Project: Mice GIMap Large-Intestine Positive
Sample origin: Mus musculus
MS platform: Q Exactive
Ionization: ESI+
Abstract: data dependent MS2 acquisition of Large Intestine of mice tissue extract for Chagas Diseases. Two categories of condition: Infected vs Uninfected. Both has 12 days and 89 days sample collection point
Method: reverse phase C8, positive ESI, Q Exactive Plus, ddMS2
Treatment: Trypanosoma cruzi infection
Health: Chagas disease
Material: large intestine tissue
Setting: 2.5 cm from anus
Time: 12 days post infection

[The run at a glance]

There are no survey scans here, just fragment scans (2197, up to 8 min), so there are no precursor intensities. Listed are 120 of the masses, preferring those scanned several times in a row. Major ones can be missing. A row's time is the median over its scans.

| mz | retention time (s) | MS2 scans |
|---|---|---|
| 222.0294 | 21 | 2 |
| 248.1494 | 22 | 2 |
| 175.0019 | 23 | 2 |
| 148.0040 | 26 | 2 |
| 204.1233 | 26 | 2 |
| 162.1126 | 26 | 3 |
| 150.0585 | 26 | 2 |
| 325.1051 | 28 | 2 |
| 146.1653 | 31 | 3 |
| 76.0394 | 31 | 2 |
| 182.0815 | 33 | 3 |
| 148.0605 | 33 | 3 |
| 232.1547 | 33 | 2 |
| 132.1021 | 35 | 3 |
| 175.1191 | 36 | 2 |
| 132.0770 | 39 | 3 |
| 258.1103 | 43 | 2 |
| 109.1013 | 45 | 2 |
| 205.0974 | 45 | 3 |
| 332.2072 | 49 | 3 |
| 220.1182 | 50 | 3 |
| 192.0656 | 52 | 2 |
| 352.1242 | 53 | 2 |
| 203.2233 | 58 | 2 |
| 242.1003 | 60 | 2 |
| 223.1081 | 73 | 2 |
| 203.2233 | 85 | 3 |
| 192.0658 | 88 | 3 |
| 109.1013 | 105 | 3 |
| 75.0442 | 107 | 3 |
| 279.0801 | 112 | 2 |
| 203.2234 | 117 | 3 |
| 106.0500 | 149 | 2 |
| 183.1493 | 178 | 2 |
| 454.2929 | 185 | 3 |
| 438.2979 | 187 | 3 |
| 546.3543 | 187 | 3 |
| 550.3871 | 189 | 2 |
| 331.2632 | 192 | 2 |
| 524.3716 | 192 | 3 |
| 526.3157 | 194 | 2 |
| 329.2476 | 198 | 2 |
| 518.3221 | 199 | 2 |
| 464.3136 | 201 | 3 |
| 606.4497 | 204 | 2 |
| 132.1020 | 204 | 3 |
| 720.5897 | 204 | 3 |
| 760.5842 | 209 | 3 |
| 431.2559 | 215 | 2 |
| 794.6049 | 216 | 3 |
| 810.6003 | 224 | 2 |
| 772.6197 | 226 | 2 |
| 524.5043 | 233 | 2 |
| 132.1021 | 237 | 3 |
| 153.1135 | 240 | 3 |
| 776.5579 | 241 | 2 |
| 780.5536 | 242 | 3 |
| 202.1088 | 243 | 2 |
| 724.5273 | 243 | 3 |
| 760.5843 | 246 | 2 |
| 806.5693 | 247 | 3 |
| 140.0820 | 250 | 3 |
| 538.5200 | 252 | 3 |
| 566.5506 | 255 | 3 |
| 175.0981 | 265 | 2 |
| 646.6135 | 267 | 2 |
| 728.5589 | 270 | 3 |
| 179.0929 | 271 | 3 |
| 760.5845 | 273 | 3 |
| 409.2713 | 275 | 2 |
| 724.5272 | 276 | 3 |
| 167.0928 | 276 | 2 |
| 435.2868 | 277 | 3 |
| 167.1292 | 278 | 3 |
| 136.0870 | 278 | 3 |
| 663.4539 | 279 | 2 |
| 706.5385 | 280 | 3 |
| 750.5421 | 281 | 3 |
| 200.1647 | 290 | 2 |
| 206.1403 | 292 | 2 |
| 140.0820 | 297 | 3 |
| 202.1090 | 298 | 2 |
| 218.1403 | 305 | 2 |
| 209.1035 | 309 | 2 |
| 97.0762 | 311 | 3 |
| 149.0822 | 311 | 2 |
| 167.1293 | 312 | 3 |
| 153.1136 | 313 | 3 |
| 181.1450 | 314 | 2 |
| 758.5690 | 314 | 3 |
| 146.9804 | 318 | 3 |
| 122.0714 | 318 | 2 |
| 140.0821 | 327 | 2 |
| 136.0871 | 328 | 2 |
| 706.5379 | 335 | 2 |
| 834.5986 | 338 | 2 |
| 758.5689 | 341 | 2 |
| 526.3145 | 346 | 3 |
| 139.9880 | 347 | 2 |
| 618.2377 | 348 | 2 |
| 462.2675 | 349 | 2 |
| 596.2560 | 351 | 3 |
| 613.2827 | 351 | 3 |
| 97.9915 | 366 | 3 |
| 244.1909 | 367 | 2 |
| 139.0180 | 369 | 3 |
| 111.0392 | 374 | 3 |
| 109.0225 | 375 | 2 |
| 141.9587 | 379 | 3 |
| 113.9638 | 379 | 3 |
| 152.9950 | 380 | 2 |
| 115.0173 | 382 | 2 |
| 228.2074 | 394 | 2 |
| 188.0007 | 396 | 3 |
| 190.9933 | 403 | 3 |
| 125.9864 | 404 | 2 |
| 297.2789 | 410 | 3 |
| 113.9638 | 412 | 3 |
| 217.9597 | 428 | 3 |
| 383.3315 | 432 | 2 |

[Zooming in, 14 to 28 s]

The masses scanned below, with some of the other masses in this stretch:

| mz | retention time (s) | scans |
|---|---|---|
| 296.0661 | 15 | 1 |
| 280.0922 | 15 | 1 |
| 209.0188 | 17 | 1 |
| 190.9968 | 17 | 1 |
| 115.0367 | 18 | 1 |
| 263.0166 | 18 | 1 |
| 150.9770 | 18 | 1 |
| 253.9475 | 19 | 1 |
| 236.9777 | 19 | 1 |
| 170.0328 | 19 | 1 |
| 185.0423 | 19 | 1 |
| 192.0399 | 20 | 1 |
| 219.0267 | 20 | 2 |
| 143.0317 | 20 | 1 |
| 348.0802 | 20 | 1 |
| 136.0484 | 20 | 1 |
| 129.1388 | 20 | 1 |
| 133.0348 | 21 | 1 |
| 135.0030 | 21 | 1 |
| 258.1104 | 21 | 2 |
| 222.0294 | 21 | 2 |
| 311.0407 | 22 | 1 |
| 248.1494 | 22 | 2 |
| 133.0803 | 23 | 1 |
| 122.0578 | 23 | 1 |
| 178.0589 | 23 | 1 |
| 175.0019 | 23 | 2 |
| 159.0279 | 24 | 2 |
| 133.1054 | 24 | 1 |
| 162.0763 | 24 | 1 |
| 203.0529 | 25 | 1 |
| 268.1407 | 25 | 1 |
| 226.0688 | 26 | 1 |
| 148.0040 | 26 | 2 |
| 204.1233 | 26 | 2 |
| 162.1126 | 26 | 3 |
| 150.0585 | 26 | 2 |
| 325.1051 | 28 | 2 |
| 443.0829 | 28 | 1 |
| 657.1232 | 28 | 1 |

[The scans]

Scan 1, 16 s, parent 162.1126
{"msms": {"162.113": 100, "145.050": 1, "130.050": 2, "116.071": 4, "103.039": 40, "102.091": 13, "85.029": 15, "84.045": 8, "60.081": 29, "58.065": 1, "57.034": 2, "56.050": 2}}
Composition C7H16NO3+; not identified further.
Peak assignments:
  57.034 C3H5O+ (C4H11NO2 lost)
  60.081 C3H10N+ (C4H6O3 lost)
  84.045 C4H6NO+
  85.029 C4H5O2+
  102.091 C5H12NO+ (C2H4O2 lost)
  103.039 C4H7O3+ (C3H9N lost)
  116.071 C5H10NO2+ (C2H6O lost)
  162.113 precursor

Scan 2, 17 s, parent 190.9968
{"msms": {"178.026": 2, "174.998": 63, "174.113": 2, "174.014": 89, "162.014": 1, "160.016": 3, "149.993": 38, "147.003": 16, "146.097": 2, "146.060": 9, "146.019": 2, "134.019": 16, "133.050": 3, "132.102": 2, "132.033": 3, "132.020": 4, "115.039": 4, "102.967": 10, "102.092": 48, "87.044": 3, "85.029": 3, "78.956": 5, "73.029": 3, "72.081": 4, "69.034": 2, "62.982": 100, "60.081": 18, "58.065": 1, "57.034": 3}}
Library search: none. No formula scored well.

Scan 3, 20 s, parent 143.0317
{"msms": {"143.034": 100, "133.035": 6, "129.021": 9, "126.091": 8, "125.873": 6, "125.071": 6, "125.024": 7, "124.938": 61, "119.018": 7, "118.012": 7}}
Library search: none. No formula scored well.

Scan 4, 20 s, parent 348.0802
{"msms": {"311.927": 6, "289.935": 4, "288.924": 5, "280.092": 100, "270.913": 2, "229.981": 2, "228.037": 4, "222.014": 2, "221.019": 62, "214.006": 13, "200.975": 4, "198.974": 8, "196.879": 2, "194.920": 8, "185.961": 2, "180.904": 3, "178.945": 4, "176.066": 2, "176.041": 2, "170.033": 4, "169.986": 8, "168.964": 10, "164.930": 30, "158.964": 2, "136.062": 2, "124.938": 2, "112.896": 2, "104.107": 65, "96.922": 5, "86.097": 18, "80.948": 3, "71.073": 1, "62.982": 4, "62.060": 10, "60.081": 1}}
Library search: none. Ranked ion formulas (unconfirmed): C13H15N3NaO7+ 0.13. Fragments with one fitting formula: 104.107 C5H14NO+, 86.097 C5H12N+, 62.060 C2H8NO+. Often a marker: 104.107 (choline), 86.097 (leucine or isoleucine immonium); isomers are possible.

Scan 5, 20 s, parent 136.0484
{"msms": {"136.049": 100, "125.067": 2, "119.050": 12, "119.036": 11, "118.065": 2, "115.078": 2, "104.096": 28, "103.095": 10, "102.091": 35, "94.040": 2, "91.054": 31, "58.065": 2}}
Composition C4H7N3NaO+; not identified further. Another ion of the same compound would help confirm this.

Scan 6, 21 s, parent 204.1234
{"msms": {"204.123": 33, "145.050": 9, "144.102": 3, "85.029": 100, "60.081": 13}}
Composition C9H18NO4+; not identified further. Likely class: Carboxylic acids and derivatives.
Peak assignments:
  60.081 C3H10N+ (C6H8O4 lost)
  85.029 C4H5O2+ (C5H13NO2 lost)
  145.050 C6H9O4+ (C3H9N lost)
  204.123 precursor

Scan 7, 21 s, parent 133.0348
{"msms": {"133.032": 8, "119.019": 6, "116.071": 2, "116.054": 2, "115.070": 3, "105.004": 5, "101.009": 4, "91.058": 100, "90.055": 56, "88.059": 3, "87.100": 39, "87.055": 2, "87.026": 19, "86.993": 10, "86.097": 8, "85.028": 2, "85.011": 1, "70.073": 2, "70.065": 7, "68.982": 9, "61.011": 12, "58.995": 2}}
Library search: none. No formula scored well. Precursor loses C2H6O to 86.993.

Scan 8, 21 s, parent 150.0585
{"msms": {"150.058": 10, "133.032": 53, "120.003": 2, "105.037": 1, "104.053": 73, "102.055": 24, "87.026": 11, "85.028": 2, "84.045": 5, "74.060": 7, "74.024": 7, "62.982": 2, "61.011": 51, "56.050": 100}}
Methionine, C5H11NO2S, [M+H]+, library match (level 2). SMILES CSCCC(N)C(=O)O.
Peak assignments:
  56.050 C3H6N+ (C2H6O2S lost)
  61.011 C2H5S+ (C3H7NO2 lost)
  74.024 C2H4NO2+ (C3H8S lost)
  74.060 C3H8NO+ (C2H4OS lost)
  84.045 C4H6NO+
  85.028 C4H5O2+
  87.026 C4H7S+ (CH5NO2 lost)
  102.055 C4H8NO2+ (CH4S lost)
  104.053 C4H10NS+ (CH2O2 lost)
  105.037 C4H9OS+ (CH3NO lost)
  133.032 C5H9O2S+ (NH3 lost)
  150.058 precursor

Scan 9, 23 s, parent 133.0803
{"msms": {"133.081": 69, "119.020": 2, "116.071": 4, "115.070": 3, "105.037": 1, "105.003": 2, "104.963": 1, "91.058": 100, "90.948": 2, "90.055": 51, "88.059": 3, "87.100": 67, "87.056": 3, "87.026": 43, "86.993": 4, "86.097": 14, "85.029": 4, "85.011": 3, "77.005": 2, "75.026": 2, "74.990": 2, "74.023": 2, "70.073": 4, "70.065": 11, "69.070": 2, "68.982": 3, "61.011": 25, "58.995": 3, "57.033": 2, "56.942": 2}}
Composition C4H10N3O2+; not identified further. The selected precursor is its M+1 isotope peak.

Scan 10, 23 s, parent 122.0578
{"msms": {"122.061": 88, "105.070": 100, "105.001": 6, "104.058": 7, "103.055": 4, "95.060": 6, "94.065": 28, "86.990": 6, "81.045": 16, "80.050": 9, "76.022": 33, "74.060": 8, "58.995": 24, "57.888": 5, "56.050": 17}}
Likely formula C7H7NO ([M+H]+, ion C7H8NO+).

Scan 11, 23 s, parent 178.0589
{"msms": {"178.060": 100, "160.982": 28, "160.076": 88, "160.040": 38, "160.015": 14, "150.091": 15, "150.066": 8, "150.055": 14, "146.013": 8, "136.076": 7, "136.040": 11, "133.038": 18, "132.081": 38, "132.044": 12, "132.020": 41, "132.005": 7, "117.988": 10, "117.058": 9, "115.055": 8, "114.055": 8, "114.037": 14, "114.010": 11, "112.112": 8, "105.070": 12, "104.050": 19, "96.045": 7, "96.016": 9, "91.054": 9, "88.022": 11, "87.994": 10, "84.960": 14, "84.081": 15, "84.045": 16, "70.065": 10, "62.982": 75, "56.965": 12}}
Best ion formula, uncertain: C6H9N3NaO2+. This scan alone may not settle the call. Some main peaks are unassigned, so the spectrum may be mixed.

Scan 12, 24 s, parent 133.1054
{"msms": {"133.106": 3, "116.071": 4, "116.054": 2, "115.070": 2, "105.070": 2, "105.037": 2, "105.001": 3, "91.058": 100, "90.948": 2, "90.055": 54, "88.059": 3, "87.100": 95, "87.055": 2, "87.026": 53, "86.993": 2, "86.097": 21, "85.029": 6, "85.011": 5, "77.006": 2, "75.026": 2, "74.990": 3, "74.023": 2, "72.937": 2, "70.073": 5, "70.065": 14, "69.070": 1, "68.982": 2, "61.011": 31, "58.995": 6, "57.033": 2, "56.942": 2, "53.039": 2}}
Composition C6H14NO2+; not identified further. The selected precursor is its M+1 isotope peak.

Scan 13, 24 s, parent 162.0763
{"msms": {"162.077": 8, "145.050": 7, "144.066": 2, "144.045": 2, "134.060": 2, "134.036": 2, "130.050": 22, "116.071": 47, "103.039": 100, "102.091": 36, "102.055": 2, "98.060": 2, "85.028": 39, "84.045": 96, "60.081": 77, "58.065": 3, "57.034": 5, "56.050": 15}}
Tentatively Glutamic acid gamma methyl ester, COC(=O)CCC(N)C(=O)O (C6H11NO4, [M+H]+). This scan alone may not settle the call.
Structure candidates for C6H11NO4 [M+H]+, most likely first:
  Glutamic acid gamma methyl ester, COC(=O)CCC(N)C(=O)O (0.64)
  methyl glutamate, COC(=O)C(N)CCC(=O)O (0.03)
  not listed (0.33)
Peak assignments:
  56.050 C3H6N+ (C3H6O4 lost)
  57.034 C3H5O+ (C3H7NO3 lost)
  60.081 C3H10N+ (C3H2O4 lost)
  84.045 C4H6NO+ (C2H6O3 lost)
  85.028 C4H5O2+ (C2H7NO2 lost)
  103.039 C4H7O3+ (C2H5NO lost)
  116.071 C5H10NO2+ (CH2O2 lost)
  130.050 C5H8NO3+ (CH4O lost)
  145.050 C6H9O4+ (NH3 lost)
  162.077 precursor

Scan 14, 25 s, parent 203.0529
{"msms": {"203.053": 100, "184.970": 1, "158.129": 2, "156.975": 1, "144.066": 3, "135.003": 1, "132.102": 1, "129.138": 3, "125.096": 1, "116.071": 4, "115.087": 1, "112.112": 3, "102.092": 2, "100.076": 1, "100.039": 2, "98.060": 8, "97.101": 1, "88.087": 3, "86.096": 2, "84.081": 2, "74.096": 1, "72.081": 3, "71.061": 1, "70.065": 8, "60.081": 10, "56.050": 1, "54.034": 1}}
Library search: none. No formula scored well. Fragments with one fitting formula: 100.039 C4H6NO2+, 98.060 C5H8NO+, 71.061 C3H7N2+, 56.050 C3H6N+, 54.034 C3H4N+.

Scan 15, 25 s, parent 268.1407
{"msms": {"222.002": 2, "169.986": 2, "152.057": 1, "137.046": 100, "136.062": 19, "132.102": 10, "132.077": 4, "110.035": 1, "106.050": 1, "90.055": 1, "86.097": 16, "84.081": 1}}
Likely formula C11H17N5O3 ([M+H]+, ion C11H18N5O3+).
Peak assignments:
  86.097 C5H12N+ (C6H6N4O3 lost)
  132.077 C4H10N3O2+ (C7H8N2O lost)
  132.102 C6H14NO2+ (C5H4N4O lost)
  136.062 C5H6N5+ (C6H12O3 lost)
  137.046 C5H5N4O+ (C6H13NO2 lost)

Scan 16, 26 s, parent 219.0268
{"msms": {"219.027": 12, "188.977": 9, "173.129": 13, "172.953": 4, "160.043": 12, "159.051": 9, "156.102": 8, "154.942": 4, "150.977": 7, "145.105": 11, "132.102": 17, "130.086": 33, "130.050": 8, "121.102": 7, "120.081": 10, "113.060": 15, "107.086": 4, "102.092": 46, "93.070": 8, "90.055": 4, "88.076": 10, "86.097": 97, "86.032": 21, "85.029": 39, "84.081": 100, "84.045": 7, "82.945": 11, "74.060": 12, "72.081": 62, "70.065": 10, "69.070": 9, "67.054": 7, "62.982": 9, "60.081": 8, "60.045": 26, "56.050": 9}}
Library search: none. No formula scored well. Fragments with one fitting formula: 130.050 C5H8NO3+, 85.029 C4H5O2+, 84.045 C4H6NO+, 74.060 C3H8NO+, 70.065 C4H8N+, 67.054 C5H7+, 60.045 C2H6NO+, 56.050 C3H6N+. Often a marker: 85.029 (the acylcarnitine marker); isomers are possible.

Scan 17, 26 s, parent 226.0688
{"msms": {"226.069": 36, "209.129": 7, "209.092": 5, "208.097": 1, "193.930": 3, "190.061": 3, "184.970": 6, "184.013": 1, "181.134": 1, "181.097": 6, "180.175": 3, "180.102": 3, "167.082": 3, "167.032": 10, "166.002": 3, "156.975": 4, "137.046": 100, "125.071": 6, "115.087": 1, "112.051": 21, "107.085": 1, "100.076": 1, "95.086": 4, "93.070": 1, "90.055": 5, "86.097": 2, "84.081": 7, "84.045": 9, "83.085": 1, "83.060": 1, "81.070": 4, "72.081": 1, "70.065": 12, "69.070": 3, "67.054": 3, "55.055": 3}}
Best ion formula, uncertain: C8H13NNaO5+. This scan alone may not settle the call.

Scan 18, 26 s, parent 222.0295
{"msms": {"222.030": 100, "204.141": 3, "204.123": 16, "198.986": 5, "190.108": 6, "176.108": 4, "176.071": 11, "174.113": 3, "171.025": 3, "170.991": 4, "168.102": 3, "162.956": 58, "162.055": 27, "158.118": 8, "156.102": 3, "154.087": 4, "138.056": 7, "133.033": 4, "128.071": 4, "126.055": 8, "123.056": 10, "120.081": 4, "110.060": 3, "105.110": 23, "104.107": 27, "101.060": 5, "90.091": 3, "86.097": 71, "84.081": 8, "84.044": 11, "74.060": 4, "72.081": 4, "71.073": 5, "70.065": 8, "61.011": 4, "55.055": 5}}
Likely Phosphocholine, C[N+](C)(C)CCOP(=O)([O-])O (C5H14NO4P, [M+K]+). This scan alone may not settle the call.
Structure candidates for C5H14NO4P [M+K]+, most likely first:
  Phosphocholine, C[N+](C)(C)CCOP(=O)([O-])O (0.76)
  not listed (0.24)
Peak assignments:
  55.055 C4H7+
  70.065 C4H8N+
  72.081 C4H10N+ (CH4KO4P lost)
  74.060 C3H8NO+ (C2H6KO3P lost)
  84.044 C4H6NO+
  84.081 C5H10N+
  86.097 C5H12N+ (H2KO4P lost)
  90.091 C4H12NO+ (CH2KO3P lost)
  104.107 C5H14NO+ choline
  162.956 C2H5KO4P+ (C3H9N lost)
  222.030 precursor

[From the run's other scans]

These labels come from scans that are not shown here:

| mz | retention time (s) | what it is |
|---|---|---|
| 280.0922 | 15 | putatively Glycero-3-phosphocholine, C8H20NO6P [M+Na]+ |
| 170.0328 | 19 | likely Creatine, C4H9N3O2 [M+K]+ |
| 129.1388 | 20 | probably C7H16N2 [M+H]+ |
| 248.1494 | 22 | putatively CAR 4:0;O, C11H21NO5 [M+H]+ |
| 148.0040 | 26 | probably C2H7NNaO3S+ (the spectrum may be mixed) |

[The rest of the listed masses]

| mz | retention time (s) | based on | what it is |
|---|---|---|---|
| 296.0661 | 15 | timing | probably [M+K]+ of the molecule that gives 280.0922 (putatively Glycero-3-phosphocholine) |
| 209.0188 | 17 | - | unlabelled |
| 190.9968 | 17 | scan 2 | unlabelled |
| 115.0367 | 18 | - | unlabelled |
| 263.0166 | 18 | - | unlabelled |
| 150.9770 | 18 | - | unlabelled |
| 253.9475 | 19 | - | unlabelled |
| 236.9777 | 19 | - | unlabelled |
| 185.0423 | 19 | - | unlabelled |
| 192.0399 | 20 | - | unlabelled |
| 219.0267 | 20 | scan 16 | unlabelled |
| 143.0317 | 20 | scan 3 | unlabelled |
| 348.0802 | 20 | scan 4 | unlabelled |
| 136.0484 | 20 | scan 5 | probably C4H7N3NaO+ |
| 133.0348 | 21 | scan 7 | unlabelled |
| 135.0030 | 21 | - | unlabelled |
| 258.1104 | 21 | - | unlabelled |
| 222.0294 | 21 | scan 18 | likely Phosphocholine, C5H14NO4P [M+K]+ |
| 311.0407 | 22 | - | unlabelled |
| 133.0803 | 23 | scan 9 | perhaps an isotope peak of C4H10N3O2+ |
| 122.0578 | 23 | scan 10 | probably C7H7NO [M+H]+ |
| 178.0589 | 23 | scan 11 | tentatively C6H9N3NaO2+ (the spectrum may be mixed) |
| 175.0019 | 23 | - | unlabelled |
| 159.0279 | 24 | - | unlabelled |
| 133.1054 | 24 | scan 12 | perhaps an isotope peak of C6H14NO2+ |
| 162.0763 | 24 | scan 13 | tentatively Glutamic acid gamma methyl ester, C6H11NO4 [M+H]+ |
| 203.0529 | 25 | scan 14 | unlabelled |
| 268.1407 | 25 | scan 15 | probably C11H17N5O3 [M+H]+ |
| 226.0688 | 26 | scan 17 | tentatively C8H13NNaO5+ |
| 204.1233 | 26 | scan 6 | C9H18NO4+ |
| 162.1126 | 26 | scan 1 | C7H16NO3+ |
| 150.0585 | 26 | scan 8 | putatively Methionine, C5H11NO2S [M+H]+ |
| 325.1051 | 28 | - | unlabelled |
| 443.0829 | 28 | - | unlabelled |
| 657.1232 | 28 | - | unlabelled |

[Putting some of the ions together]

- At 15 s, 2 masses probably come from one molecule, putatively Glycero-3-phosphocholine (C8H20NO6P): 280.0922 [M+Na]+ and 296.0661 [M+K]+.